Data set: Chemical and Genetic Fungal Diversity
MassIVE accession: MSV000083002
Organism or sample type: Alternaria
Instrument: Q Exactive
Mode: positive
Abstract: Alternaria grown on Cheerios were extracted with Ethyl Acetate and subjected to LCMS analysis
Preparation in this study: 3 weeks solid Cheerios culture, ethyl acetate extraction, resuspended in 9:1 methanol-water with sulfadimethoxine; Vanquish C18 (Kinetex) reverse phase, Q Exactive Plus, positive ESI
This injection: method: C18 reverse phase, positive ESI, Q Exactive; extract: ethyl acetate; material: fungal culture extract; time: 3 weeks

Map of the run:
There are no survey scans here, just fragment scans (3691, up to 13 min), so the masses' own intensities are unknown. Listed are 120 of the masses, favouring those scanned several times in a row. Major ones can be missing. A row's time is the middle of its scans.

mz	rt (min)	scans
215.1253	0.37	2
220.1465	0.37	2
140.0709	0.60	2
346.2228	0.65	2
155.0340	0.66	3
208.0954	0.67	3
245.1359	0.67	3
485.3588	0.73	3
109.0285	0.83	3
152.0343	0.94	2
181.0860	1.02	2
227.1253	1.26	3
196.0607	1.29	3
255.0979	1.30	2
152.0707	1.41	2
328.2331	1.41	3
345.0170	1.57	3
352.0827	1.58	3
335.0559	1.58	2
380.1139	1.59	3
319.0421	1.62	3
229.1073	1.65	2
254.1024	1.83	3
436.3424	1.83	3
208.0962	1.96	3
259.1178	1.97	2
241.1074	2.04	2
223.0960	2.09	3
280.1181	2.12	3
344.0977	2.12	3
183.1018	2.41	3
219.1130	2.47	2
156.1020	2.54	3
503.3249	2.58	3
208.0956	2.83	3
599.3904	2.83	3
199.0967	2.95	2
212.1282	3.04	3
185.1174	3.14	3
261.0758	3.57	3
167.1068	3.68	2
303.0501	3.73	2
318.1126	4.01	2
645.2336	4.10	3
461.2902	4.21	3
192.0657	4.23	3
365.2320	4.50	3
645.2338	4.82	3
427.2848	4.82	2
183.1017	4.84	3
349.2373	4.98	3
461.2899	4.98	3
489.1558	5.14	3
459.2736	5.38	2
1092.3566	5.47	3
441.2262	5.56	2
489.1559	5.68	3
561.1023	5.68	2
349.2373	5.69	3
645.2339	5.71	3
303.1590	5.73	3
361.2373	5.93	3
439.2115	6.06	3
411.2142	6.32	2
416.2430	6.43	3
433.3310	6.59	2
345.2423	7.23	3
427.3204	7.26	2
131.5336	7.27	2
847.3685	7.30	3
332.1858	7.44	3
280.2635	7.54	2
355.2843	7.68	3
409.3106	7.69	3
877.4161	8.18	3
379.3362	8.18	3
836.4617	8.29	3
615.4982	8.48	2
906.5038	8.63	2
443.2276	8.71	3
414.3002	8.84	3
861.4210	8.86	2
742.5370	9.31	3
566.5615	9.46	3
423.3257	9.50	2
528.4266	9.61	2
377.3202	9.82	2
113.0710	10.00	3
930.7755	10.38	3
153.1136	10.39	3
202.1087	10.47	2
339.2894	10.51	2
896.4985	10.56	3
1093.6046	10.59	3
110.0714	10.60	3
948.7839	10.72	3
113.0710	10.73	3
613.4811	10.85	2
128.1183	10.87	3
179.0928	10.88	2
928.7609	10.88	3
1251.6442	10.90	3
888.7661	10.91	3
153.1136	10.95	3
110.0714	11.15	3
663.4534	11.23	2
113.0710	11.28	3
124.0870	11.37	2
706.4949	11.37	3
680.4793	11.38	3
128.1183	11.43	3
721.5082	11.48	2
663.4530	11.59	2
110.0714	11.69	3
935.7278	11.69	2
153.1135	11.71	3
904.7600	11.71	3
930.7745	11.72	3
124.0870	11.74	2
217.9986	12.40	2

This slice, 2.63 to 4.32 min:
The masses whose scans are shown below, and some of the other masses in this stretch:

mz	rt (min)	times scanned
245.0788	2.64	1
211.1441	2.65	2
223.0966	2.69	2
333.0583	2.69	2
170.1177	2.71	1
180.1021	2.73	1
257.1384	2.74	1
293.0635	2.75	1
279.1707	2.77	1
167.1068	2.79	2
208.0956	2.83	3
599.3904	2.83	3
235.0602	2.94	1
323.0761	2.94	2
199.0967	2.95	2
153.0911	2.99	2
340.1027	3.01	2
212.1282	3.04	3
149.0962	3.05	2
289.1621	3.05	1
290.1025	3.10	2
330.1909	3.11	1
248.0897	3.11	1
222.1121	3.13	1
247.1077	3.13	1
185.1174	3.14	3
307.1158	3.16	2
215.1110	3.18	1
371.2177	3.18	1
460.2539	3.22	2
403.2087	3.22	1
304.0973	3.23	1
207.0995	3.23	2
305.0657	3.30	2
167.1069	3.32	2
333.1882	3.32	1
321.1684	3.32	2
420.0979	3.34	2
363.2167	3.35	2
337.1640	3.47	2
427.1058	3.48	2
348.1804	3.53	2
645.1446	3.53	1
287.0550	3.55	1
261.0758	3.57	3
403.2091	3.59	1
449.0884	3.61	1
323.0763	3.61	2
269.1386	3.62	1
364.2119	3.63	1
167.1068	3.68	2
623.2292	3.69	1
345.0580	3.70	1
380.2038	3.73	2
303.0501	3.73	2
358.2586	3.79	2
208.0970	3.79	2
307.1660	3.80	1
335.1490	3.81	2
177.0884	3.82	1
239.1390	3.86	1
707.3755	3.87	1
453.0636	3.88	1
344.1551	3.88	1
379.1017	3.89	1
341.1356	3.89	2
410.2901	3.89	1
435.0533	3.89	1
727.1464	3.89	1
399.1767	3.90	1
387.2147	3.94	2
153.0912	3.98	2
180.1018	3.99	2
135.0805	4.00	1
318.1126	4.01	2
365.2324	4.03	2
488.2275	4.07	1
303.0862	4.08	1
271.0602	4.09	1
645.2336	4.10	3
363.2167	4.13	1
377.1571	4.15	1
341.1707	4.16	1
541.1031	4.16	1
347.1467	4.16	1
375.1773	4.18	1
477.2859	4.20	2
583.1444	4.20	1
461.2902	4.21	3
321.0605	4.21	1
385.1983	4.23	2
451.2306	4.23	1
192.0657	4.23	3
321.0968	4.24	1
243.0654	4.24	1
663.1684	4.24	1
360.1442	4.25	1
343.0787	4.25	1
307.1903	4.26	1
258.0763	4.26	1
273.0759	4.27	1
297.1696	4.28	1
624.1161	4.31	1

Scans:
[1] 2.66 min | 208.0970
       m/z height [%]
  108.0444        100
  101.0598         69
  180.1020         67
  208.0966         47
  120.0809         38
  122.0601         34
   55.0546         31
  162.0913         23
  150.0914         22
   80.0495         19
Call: The ion is C11H14NO3+. Confidence 0.99.
Assigned peaks: m/z 55.0546 C4H7+ (C7H7NO3 lost); m/z 80.0495 C5H6N+ (C6H8O3 lost); m/z 101.0598 C5H9O2+ (C6H5NO lost); m/z 108.0444 C6H6NO+ (C5H8O2 lost); m/z 120.0809 C8H10N+ (C3H4O3 lost); m/z 122.0601 C7H8NO+ (C4H6O2 lost); m/z 150.0914 C9H12NO+ (C2H2O2 lost); m/z 162.0913 C10H12NO+ (CH2O2 lost); m/z 180.1020 C10H14NO2+ (CO lost); m/z 208.0966 C11H14NO3+ precursor

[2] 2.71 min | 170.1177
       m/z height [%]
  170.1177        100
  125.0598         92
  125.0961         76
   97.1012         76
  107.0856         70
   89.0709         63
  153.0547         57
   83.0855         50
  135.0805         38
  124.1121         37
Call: The ion is C9H16NO2+. Confidence 1.00.
Assigned peaks: m/z 83.0855 C6H11+ (C3H5NO2 lost); m/z 97.1012 C7H13+ (C2H3NO2 lost); m/z 107.0856 C8H11+ (CH5NO2 lost); m/z 124.1121 C8H14N+ (CH2O2 lost); m/z 125.0598 C7H9O2+ (C2H7N lost); m/z 125.0961 C8H13O+ (CH3NO lost); m/z 135.0805 C9H11O+ (H2O + NH3 lost); m/z 170.1177 C9H16NO2+ precursor

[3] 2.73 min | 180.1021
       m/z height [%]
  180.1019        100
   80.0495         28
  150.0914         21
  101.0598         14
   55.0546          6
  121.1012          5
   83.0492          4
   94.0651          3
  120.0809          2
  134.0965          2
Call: The ion is C10H14NO2+. Confidence 0.99.
Assigned peaks: m/z 55.0546 C4H7+ (C6H7NO2 lost); m/z 80.0495 C5H6N+ (C5H8O2 lost); m/z 83.0492 C5H7O+ (C5H7NO lost); m/z 94.0651 C6H8N+ (C4H6O2 lost); m/z 101.0598 C5H9O2+ (C5H5N lost); m/z 120.0809 C8H10N+ (C2H4O2 lost); m/z 121.1012 C9H13+ (CHNO2 lost); m/z 134.0965 C9H12N+ (CH2O2 lost); m/z 150.0914 C9H12NO+ (CH2O lost); m/z 180.1019 C10H14NO2+ precursor

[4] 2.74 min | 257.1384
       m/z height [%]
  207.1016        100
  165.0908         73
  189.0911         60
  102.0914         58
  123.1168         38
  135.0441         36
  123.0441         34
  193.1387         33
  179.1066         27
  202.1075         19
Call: Likely formula C13H20O5 ([M+H]+, ion C13H21O5+). Confidence 0.95.
Assigned peaks: m/z 123.0441 C7H7O2+ (C6H14O3 lost); m/z 123.1168 C9H15+ (C4H6O5 lost); m/z 135.0441 C8H7O2+; m/z 165.0908 C10H13O2+ (C3H8O3 lost); m/z 179.1066 C11H15O2+ (C2H6O3 lost); m/z 189.0911 C12H13O2+; m/z 207.1016 C12H15O3+

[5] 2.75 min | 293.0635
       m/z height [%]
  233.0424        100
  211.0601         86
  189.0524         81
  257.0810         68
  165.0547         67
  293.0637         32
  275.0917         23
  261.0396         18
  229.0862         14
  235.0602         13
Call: Likely formula C12H14O7 ([M+Na]+, ion C12H14NaO7+). Confidence 0.97.
Assigned peaks: m/z 165.0547 C9H9O3+ (C3H5NaO4 lost); m/z 189.0524 C9H10NaO3+ (C3H4O4 lost); m/z 211.0601 C10H11O5+ (C2H3NaO2 lost); m/z 233.0424 C10H10NaO5+ (C2H4O2 lost); m/z 235.0602 C12H11O5+; m/z 293.0637 C12H14NaO7+ precursor

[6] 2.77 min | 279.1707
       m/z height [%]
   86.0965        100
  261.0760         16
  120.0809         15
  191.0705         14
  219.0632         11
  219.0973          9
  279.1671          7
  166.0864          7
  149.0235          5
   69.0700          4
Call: Likely formula C15H22N2O3 ([M+H]+, ion C15H23N2O3+). Confidence 0.98. Likely class: Carboxylic acids and derivatives.
Assigned peaks: m/z 69.0700 C5H9+; m/z 86.0965 C5H12N+ (C10H11NO3 lost); m/z 120.0809 C8H10N+ (C7H13NO3 lost); m/z 149.0235 C8H5O3+ (C7H18N2 lost); m/z 166.0864 C9H12NO2+ (C6H11NO lost); m/z 191.0705 C11H11O3+ (C4H12N2 lost)

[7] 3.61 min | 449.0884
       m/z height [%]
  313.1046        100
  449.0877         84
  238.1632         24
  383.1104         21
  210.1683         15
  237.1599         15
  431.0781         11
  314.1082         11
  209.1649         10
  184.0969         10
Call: Likely formula C19H22O9S ([M+Na]+, ion C19H22NaO9S+). Another ion of the same compound would help confirm this. Confidence 0.91.
Assigned peaks: m/z 313.1046 C16H18NaO5+ (C3H4O4S lost); m/z 383.1104 C19H20NaO7+ (H2O2S lost); m/z 431.0781 C19H20NaO8S+ (H2O lost); m/z 449.0877 C19H22NaO9S+ precursor

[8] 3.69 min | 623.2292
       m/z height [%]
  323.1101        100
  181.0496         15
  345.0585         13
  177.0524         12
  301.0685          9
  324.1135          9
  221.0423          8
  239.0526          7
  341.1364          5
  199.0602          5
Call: The ion is C28H40NaO14+. Confidence 0.94.
Assigned peaks: m/z 177.0524 C8H10NaO3+; m/z 181.0496 C9H9O4+; m/z 199.0602 C9H11O5+; m/z 221.0423 C9H10NaO5+; m/z 239.0526 C9H12NaO6+; m/z 301.0685 C14H14NaO6+; m/z 323.1101 C14H20NaO7+; m/z 341.1364 C18H22NaO5+; m/z 345.0585 C15H14NaO8+

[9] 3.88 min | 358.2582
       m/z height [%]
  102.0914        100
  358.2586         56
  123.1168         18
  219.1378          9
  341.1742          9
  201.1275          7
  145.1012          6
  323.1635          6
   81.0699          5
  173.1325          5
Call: Tentative composition C19H36NO5+. This scan alone may not settle the call. Confidence 0.77.
Assigned peaks: m/z 81.0699 C6H9+; m/z 102.0914 C5H12NO+; m/z 123.1168 C9H15+; m/z 145.1012 C11H13+; m/z 173.1325 C13H17+; m/z 358.2586 C19H36NO5+ precursor

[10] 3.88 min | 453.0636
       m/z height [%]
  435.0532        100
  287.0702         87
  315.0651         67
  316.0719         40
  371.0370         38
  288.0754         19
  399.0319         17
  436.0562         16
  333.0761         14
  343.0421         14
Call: Likely formula C23H16O8S ([M+H]+, ion C23H17O8S+). Confidence 0.78.
Assigned peaks: m/z 287.0702 C19H11O3+ (C4H6O5S lost); m/z 315.0651 C20H11O4+ (C3H6O4S lost); m/z 333.0761 C20H13O5+ (C3H4O3S lost); m/z 343.0421 C21H11O3S+ (C2H6O5 lost); m/z 435.0532 C23H15O7S+ (H2O lost)

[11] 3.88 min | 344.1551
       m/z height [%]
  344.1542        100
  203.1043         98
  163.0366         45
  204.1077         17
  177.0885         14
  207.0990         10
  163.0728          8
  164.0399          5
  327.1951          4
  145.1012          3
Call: Tentative composition C18H24NaO5+. What was isolated is the M+1 isotope of that ion. Confidence 0.73.

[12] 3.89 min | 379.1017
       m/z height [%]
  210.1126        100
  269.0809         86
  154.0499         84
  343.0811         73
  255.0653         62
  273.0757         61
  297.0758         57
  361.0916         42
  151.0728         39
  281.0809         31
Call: Likely formula C18H18O9 ([M+H]+, ion C18H19O9+). Confidence 0.96.
Possible structures for C18H18O9 [M+H]+ (probability): Alternatain C, COc1cc(O)c2c(c1)C1=CC3OC(O)(C(=O)O)CC3(O)CC1(C)OC2=O (0.38); something else (0.62)
Assigned peaks: m/z 255.0653 C15H11O4+ (C3H8O5 lost); m/z 269.0809 C16H13O4+ (C2H6O5 lost); m/z 273.0757 C15H13O5+ (C3H6O4 lost); m/z 281.0809 C17H13O4+; m/z 297.0758 C17H13O5+; m/z 343.0811 C18H15O7+ (2 H2O lost); m/z 361.0916 C18H17O8+ (H2O lost)

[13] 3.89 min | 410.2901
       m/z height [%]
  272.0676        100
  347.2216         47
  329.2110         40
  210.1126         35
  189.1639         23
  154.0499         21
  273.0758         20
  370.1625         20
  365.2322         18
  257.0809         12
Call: The ion is C23H40NO5+. Confidence 0.97. Likely class: Prenol lipids.
Assigned peaks: m/z 154.0499 C7H8NO3+; m/z 189.1639 C14H21+; m/z 210.1126 C11H16NO3+; m/z 329.2110 C21H29O3+; m/z 347.2216 C21H31O4+; m/z 365.2322 C21H33O5+ (C2H7N lost)

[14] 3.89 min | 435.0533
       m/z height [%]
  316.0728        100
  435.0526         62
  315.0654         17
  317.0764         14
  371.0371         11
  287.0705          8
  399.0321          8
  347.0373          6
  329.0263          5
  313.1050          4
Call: Appears at about the same time as scan 10, and the two masses fit one molecule, C23H16O8S, as [M+H]+ there and [M+H-H2O]+ here. That would make the ion C23H15O7S+.
Assigned peaks: m/z 287.0705 C19H11O3+ (C4H4O4S lost); m/z 315.0654 C20H11O4+ (C3H4O3S lost); m/z 316.0728 C20H12O4+•; m/z 347.0373 C20H11O4S+ (C3H4O3 lost); m/z 435.0526 C23H15O7S+ precursor

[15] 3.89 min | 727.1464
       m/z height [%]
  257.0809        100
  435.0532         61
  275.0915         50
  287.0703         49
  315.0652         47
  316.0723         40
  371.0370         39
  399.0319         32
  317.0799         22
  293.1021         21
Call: Ranked ion formulas (unconfirmed): C29H31N2O20+ 0.21.

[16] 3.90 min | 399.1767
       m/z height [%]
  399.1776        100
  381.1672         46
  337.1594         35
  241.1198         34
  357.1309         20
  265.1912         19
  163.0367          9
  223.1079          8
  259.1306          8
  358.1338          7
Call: Losses from the precursor: H2O to 381.1672, C3H6 to 357.1309.

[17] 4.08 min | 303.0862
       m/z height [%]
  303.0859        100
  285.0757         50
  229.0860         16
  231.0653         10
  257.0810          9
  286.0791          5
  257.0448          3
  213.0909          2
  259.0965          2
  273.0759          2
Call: Likely formula C16H14O6 ([M+H]+, ion C16H15O6+). Confidence 0.94.
Assigned peaks: m/z 213.0909 C14H13O2+ (C2H2O4 lost); m/z 229.0860 C14H13O3+ (C2H2O3 lost); m/z 231.0653 C13H11O4+ (C3H4O2 lost); m/z 257.0448 C14H9O5+ (C2H6O lost); m/z 257.0810 C15H13O4+ (CH2O2 lost); m/z 259.0965 C15H15O4+ (CO2 lost); m/z 273.0759 C15H13O5+ (CH2O lost); m/z 285.0757 C16H13O5+ (H2O lost); m/z 303.0859 C16H15O6+ precursor

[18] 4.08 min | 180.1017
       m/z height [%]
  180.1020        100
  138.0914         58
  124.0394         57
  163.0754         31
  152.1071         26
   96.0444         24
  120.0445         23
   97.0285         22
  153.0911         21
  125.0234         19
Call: Tentative composition C10H14NO2+. Confidence 0.87.
Assigned peaks: m/z 96.0444 C5H6NO+ (C5H8O lost); m/z 97.0285 C5H5O2+ (C5H9N lost); m/z 120.0445 C7H6NO+ (C3H8O lost); m/z 124.0394 C6H6NO2+ (C4H8 lost); m/z 138.0914 C8H12NO+ (C2H2O lost); m/z 152.1071 C9H14NO+ (CO lost); m/z 153.0911 C9H13O2+ (HCN lost); m/z 163.0754 C10H11O2+ (NH3 lost); m/z 180.1020 C10H14NO2+ precursor

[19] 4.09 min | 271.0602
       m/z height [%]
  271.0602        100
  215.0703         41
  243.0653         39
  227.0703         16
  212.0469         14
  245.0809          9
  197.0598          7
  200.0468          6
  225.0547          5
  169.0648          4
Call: The ion is C15H11O5+. Confidence 1.00.
Assigned peaks: m/z 169.0648 C12H9O+ (C3H2O4 lost); m/z 197.0598 C13H9O2+ (C2H2O3 lost); m/z 200.0468 C12H8O3+•; m/z 212.0469 C13H8O3+•; m/z 215.0703 C13H11O3+ (C2O2 lost); m/z 225.0547 C14H9O3+ (CH2O2 lost); m/z 227.0703 C14H11O3+ (CO2 lost); m/z 243.0653 C14H11O4+ (CO lost); m/z 271.0602 C15H11O5+ precursor

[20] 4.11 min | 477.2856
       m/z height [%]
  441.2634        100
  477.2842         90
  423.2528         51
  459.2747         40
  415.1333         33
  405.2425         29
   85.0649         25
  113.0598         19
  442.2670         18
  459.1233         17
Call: The ion is C27H41O7+. Confidence 0.97.
Assigned peaks: m/z 85.0649 C5H9O+; m/z 113.0598 C6H9O2+; m/z 405.2425 C27H33O3+; m/z 423.2528 C27H35O4+ (3 H2O lost); m/z 441.2634 C27H37O5+ (2 H2O lost); m/z 459.2747 C27H39O6+ (H2O lost); m/z 477.2842 C27H41O7+ precursor

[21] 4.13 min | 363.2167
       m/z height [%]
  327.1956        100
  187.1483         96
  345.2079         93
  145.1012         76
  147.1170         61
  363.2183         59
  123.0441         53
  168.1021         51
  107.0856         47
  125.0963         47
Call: The ion is C21H31O5+. Confidence 1.00.
Assigned peaks: m/z 107.0856 C8H11+; m/z 123.0441 C7H7O2+; m/z 125.0963 C8H13O+; m/z 145.1012 C11H13+; m/z 147.1170 C11H15+; m/z 187.1483 C14H19+ (C7H12O5 lost); m/z 327.1956 C21H27O3+ (2 H2O lost); m/z 363.2183 C21H31O5+ precursor

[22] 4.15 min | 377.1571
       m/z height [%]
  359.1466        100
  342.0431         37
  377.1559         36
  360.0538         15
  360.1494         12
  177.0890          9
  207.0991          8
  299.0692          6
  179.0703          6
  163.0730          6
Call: Likely formula C18H26O7 ([M+Na]+, ion C18H26NaO7+). Confidence 0.93.
Assigned peaks: m/z 163.0730 C8H12NaO2+; m/z 177.0890 C9H14NaO2+; m/z 179.0703 C10H11O3+ (C8H15NaO4 lost); m/z 207.0991 C10H16NaO3+ (C8H10O4 lost); m/z 359.1466 C18H24NaO6+ (H2O lost); m/z 377.1559 C18H26NaO7+ precursor

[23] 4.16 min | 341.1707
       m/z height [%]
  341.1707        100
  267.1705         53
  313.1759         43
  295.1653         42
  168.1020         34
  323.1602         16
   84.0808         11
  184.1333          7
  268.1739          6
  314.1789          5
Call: Likely formula C16H24N2O6 ([M+H]+, ion C16H25N2O6+). Confidence 0.87.
Assigned peaks: m/z 84.0808 C5H10N+; m/z 168.1020 C9H14NO2+ (C7H11NO4 lost); m/z 184.1333 C10H18NO2+ (C6H7NO4 lost); m/z 267.1705 C14H23N2O3+ (C2H2O3 lost); m/z 295.1653 C15H23N2O4+ (CH2O2 lost); m/z 313.1759 C15H25N2O5+ (CO lost); m/z 323.1602 C16H23N2O5+ (H2O lost); m/z 341.1707 C16H25N2O6+ precursor

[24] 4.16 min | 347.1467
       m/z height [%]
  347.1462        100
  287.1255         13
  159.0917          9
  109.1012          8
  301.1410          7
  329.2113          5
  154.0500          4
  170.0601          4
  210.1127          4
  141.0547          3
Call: Likely formula C17H24O6 ([M+Na]+, ion C17H24NaO6+). Confidence 0.98.
Assigned peaks: m/z 109.1012 C8H13+; m/z 141.0547 C7H9O3+; m/z 287.1255 C15H20NaO4+ (C2H4O2 lost); m/z 301.1410 C16H22NaO4+ (CH2O2 lost); m/z 347.1462 C17H24NaO6+ precursor

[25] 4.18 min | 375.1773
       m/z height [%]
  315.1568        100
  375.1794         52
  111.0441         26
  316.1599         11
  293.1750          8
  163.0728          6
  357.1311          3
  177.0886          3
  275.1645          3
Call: Likely formula C19H28O6 ([M+Na]+, ion C19H28NaO6+). Confidence 0.99.
Possible structures for C19H28O6 [M+Na]+ (probability): CC(=O)OCC12OC3C=C(C)C(O)CC3(C)C1(C)CCC2OC(C)=O (0.08); C=CC(C)C(=O)C=C(CCC(=C)COC(C)=O)C(C)(O)COC(C)=O (0.03); something else (0.89)
Assigned peaks: m/z 111.0441 C6H7O2+; m/z 163.0728 C8H12NaO2+; m/z 293.1750 C17H25O4+ (C2H3NaO2 lost); m/z 315.1568 C17H24NaO4+ (C2H4O2 lost); m/z 375.1794 C19H28NaO6+ precursor

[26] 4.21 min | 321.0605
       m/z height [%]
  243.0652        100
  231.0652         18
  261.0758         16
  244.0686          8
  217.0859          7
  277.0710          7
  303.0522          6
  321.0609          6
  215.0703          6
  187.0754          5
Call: Likely formula C15H12O8 ([M+H]+, ion C15H13O8+). Confidence 0.89.
Assigned peaks: m/z 187.0754 C12H11O2+ (C3H2O6 lost); m/z 215.0703 C13H11O3+ (C2H2O5 lost); m/z 231.0652 C13H11O4+ (C2H2O4 lost); m/z 243.0652 C14H11O4+ (CH2O4 lost); m/z 277.0710 C14H13O6+ (CO2 lost); m/z 321.0609 C15H13O8+ precursor

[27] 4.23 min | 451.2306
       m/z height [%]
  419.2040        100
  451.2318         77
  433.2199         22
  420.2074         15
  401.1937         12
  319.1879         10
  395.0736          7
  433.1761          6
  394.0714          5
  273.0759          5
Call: Likely formula C22H36O8 ([M+Na]+, ion C22H36NaO8+). Confidence 0.97.
Assigned peaks: m/z 319.1879 C17H28NaO4+ (C5H8O4 lost); m/z 419.2040 C21H32NaO7+ (CH4O lost); m/z 433.2199 C22H34NaO7+ (H2O lost); m/z 451.2318 C22H36NaO8+ precursor

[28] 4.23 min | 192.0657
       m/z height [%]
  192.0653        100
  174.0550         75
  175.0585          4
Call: The ion is C10H10NO3+. Confidence 1.00.
Assigned peaks: m/z 174.0550 C10H8NO2+ (H2O lost); m/z 192.0653 C10H10NO3+ precursor

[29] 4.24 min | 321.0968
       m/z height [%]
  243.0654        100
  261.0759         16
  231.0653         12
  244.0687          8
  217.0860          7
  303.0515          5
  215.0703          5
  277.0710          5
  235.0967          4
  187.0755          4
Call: Likely formula C16H16O7 ([M+H]+, ion C16H17O7+). Confidence 0.80.
Assigned peaks: m/z 187.0755 C12H11O2+ (C4H6O5 lost); m/z 215.0703 C13H11O3+ (C3H6O4 lost); m/z 217.0860 C13H13O3+ (C3H4O4 lost); m/z 231.0653 C13H11O4+ (C3H6O3 lost); m/z 235.0967 C13H15O4+ (C3H2O3 lost); m/z 243.0654 C14H11O4+ (C2H6O3 lost); m/z 261.0759 C14H13O5+ (C2H4O2 lost); m/z 277.0710 C14H13O6+ (C2H4O lost)

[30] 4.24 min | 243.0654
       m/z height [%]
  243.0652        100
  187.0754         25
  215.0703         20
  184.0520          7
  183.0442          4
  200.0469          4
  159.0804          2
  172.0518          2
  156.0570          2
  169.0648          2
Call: The ion is C14H11O4+. Confidence 1.00.
Assigned peaks: m/z 159.0804 C11H11O+ (C3O3 lost); m/z 169.0648 C12H9O+ (C2H2O3 lost); m/z 183.0442 C12H7O2+ (C2H4O2 lost); m/z 184.0520 C12H8O2+•; m/z 187.0754 C12H11O2+ (C2O2 lost); m/z 200.0469 C12H8O3+•; m/z 215.0703 C13H11O3+ (CO lost); m/z 243.0652 C14H11O4+ precursor

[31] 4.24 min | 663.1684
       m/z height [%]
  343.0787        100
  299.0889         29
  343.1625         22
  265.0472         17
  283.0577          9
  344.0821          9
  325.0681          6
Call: Elutes with scan 29, and together they fit one molecule, C16H16O7, as [M+H]+ there and [2M+Na]+ here. That would make the ion C32H32NaO14+.
Assigned peaks: m/z 265.0472 C14H10NaO4+; m/z 283.0577 C14H12NaO5+; m/z 299.0889 C15H16NaO5+; m/z 325.0681 C16H14NaO6+; m/z 343.0787 C16H16NaO7+

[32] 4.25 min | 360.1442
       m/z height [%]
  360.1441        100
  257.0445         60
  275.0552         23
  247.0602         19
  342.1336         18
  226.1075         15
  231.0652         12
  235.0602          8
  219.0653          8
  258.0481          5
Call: The ion is C19H22NO6+. Confidence 0.99.
Assigned peaks: m/z 219.0653 C12H11O4+ (C7H11NO2 lost); m/z 226.1075 C11H16NO4+ (C8H6O2 lost); m/z 231.0652 C13H11O4+ (C6H11NO2 lost); m/z 235.0602 C12H11O5+ (C7H11NO lost); m/z 247.0602 C13H11O5+ (C6H11NO lost); m/z 257.0445 C14H9O5+ (C5H13NO lost); m/z 275.0552 C14H11O6+ (C5H11N lost); m/z 342.1336 C19H20NO5+ (H2O lost); m/z 360.1441 C19H22NO6+ precursor

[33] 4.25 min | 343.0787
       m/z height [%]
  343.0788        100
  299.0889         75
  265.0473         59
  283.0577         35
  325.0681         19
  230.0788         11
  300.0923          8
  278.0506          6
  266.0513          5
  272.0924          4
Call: Elutes with scan 29, and the two masses fit one molecule, C16H16O7, as [M+H]+ there and [M+Na]+ here. That would make the ion C16H16NaO7+.
Assigned peaks: m/z 230.0788 C10H14O6+•; m/z 265.0473 C14H10NaO4+ (C2H6O3 lost); m/z 283.0577 C14H12NaO5+ (C2H4O2 lost); m/z 299.0889 C15H16NaO5+ (CO2 lost); m/z 325.0681 C16H14NaO6+ (H2O lost); m/z 343.0788 C16H16NaO7+ precursor

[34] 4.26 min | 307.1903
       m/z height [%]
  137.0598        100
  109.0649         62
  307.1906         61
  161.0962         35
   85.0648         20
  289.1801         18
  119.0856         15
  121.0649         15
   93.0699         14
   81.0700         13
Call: The ion is C18H27O4+. Confidence 0.99.
Assigned peaks: m/z 81.0700 C6H9+; m/z 85.0648 C5H9O+; m/z 93.0699 C7H9+; m/z 109.0649 C7H9O+ (C11H18O3 lost); m/z 119.0856 C9H11+ (C9H16O4 lost); m/z 121.0649 C8H9O+ (C10H18O3 lost); m/z 137.0598 C8H9O2+ (C10H18O2 lost); m/z 161.0962 C11H13O+ (C7H14O3 lost); m/z 289.1801 C18H25O3+ (H2O lost); m/z 307.1906 C18H27O4+ precursor

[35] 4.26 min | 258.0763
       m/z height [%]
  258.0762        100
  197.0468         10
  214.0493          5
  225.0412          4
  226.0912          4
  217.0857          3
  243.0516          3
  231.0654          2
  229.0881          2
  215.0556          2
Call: Likely formula C14H11NO4 ([M+H]+, ion C14H12NO4+). Confidence 0.94.
Assigned peaks: m/z 197.0468 C12H7NO2+•; m/z 214.0493 C12H8NO3+ (C2H4O lost); m/z 225.0412 C13H7NO3+•; m/z 231.0654 C13H11O4+ (HCN lost); m/z 258.0762 C14H12NO4+ precursor

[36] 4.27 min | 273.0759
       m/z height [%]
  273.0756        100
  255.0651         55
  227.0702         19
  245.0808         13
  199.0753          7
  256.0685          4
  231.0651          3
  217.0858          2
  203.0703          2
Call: The ion is C15H13O5+. Confidence 1.00.
Assigned peaks: m/z 199.0753 C13H11O2+ (C2H2O3 lost); m/z 217.0858 C13H13O3+ (C2O2 lost); m/z 227.0702 C14H11O3+ (CH2O2 lost); m/z 231.0651 C13H11O4+ (C2H2O lost); m/z 245.0808 C14H13O4+ (CO lost); m/z 255.0651 C15H11O4+ (H2O lost); m/z 273.0756 C15H13O5+ precursor

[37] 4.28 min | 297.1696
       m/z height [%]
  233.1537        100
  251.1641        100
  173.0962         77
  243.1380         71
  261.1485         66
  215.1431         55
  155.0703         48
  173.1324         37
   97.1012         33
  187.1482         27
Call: The ion is C16H25O5+. Confidence 0.99.
Assigned peaks: m/z 97.1012 C7H13+; m/z 155.0703 C8H11O3+ (C8H14O2 lost); m/z 173.1324 C13H17+ (C3H8O5 lost); m/z 187.1482 C14H19+ (C2H6O5 lost); m/z 215.1431 C15H19O+; m/z 233.1537 C15H21O2+ (CH2O2 + H2O lost); m/z 243.1380 C16H19O2+ (3 H2O lost); m/z 251.1641 C15H23O3+ (CH2O2 lost); m/z 261.1485 C16H21O3+ (2 H2O lost)

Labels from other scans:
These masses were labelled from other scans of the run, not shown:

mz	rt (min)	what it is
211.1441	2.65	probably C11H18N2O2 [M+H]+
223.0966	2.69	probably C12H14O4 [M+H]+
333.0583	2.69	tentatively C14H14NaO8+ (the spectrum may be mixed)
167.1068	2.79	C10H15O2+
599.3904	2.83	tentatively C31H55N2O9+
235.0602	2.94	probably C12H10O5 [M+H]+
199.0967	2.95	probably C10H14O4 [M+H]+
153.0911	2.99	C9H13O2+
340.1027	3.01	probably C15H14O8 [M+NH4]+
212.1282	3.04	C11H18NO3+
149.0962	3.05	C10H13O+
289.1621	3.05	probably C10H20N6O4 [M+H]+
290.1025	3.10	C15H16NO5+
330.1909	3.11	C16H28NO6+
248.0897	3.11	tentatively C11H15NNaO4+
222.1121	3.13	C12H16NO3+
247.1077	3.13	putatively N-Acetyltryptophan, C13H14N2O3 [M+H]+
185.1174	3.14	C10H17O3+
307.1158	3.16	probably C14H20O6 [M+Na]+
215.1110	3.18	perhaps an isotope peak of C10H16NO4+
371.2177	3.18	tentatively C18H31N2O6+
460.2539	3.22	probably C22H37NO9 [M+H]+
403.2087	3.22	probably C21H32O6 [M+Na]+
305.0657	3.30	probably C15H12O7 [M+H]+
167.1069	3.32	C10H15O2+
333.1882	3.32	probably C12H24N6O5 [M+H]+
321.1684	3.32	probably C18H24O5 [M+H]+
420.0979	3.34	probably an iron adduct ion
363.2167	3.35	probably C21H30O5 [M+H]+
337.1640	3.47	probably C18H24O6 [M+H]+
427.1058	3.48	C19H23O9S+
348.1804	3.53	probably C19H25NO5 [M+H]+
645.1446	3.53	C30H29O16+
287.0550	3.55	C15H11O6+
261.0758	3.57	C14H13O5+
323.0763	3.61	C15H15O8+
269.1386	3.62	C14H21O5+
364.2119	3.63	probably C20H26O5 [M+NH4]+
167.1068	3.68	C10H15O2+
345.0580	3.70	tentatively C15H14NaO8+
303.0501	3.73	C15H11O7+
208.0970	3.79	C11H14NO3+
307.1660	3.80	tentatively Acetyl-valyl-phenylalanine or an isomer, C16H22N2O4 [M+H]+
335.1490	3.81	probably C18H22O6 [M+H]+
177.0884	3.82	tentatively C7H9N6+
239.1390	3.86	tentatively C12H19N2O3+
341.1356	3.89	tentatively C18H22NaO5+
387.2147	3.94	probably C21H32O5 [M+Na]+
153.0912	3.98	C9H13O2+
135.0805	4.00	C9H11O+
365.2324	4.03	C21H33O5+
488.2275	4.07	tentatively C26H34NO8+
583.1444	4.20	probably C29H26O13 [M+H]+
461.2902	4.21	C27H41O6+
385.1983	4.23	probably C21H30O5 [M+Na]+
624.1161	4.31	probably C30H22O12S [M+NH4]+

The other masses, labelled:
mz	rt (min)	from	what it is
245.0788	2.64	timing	probably [M+Na]+ of the molecule that gives 223.0966 (C12H14O4)
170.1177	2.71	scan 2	C9H16NO2+
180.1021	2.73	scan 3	C10H14NO2+
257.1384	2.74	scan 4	probably C13H20O5 [M+H]+
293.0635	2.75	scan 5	probably C12H14O7 [M+Na]+
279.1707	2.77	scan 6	probably C15H22N2O3 [M+H]+
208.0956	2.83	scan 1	C11H14NO3+
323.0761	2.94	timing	probably [M+H]+ of the molecule that gives 340.1027 (C15H14O8)
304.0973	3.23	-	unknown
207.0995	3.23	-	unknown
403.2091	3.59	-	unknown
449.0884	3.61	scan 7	probably C19H22O9S [M+Na]+
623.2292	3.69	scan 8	C28H40NaO14+
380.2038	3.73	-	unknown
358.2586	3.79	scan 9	tentatively C19H36NO5+
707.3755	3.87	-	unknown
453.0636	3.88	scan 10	probably C23H16O8S [M+H]+
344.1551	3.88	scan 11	perhaps an isotope peak of C18H24NaO5+
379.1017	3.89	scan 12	probably C18H18O9 [M+H]+
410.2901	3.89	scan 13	C23H40NO5+
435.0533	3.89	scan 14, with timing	probably [M+H-H2O]+ of the molecule that gives 453.0636 (C23H16O8S)
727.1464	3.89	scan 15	unknown
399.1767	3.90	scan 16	unknown
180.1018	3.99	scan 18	tentatively C10H14NO2+
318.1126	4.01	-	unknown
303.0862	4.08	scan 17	probably C16H14O6 [M+H]+
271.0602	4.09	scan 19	C15H11O5+
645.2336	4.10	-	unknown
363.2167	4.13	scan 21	C21H31O5+
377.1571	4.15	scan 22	probably C18H26O7 [M+Na]+
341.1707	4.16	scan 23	probably C16H24N2O6 [M+H]+
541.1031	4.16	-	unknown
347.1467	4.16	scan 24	probably C17H24O6 [M+Na]+
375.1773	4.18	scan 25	probably C19H28O6 [M+Na]+
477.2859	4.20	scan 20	C27H41O7+
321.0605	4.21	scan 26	probably C15H12O8 [M+H]+
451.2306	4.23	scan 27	probably C22H36O8 [M+Na]+
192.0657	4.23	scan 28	C10H10NO3+
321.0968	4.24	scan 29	probably C16H16O7 [M+H]+
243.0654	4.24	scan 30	C14H11O4+
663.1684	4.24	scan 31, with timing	probably [2M+Na]+ of the molecule that gives 321.0968 (C16H16O7)
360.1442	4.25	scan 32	C19H22NO6+
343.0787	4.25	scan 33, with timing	probably [M+Na]+ of the molecule that gives 321.0968 (C16H16O7)
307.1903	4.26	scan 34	C18H27O4+
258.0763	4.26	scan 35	probably C14H11NO4 [M+H]+
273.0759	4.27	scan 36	C15H13O5+
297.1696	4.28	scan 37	C16H25O5+

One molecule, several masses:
- At 2.69 min, 2 masses probably come from one molecule, C12H14O4: 223.0966 [M+H]+ and 245.0788 [M+Na]+.
- At 3.01 min, 2 masses probably come from one molecule, C15H14O8: 340.1027 [M+NH4]+ and 323.0761 [M+H]+.
- At 3.88 min, 2 masses probably come from one molecule, C23H16O8S: 453.0636 [M+H]+ and 435.0533 [M+H-H2O]+.
- At 4.24 min, 3 masses probably come from one molecule, C16H16O7: 321.0968 [M+H]+, 343.0787 [M+Na]+ and 663.1684 [2M+Na]+.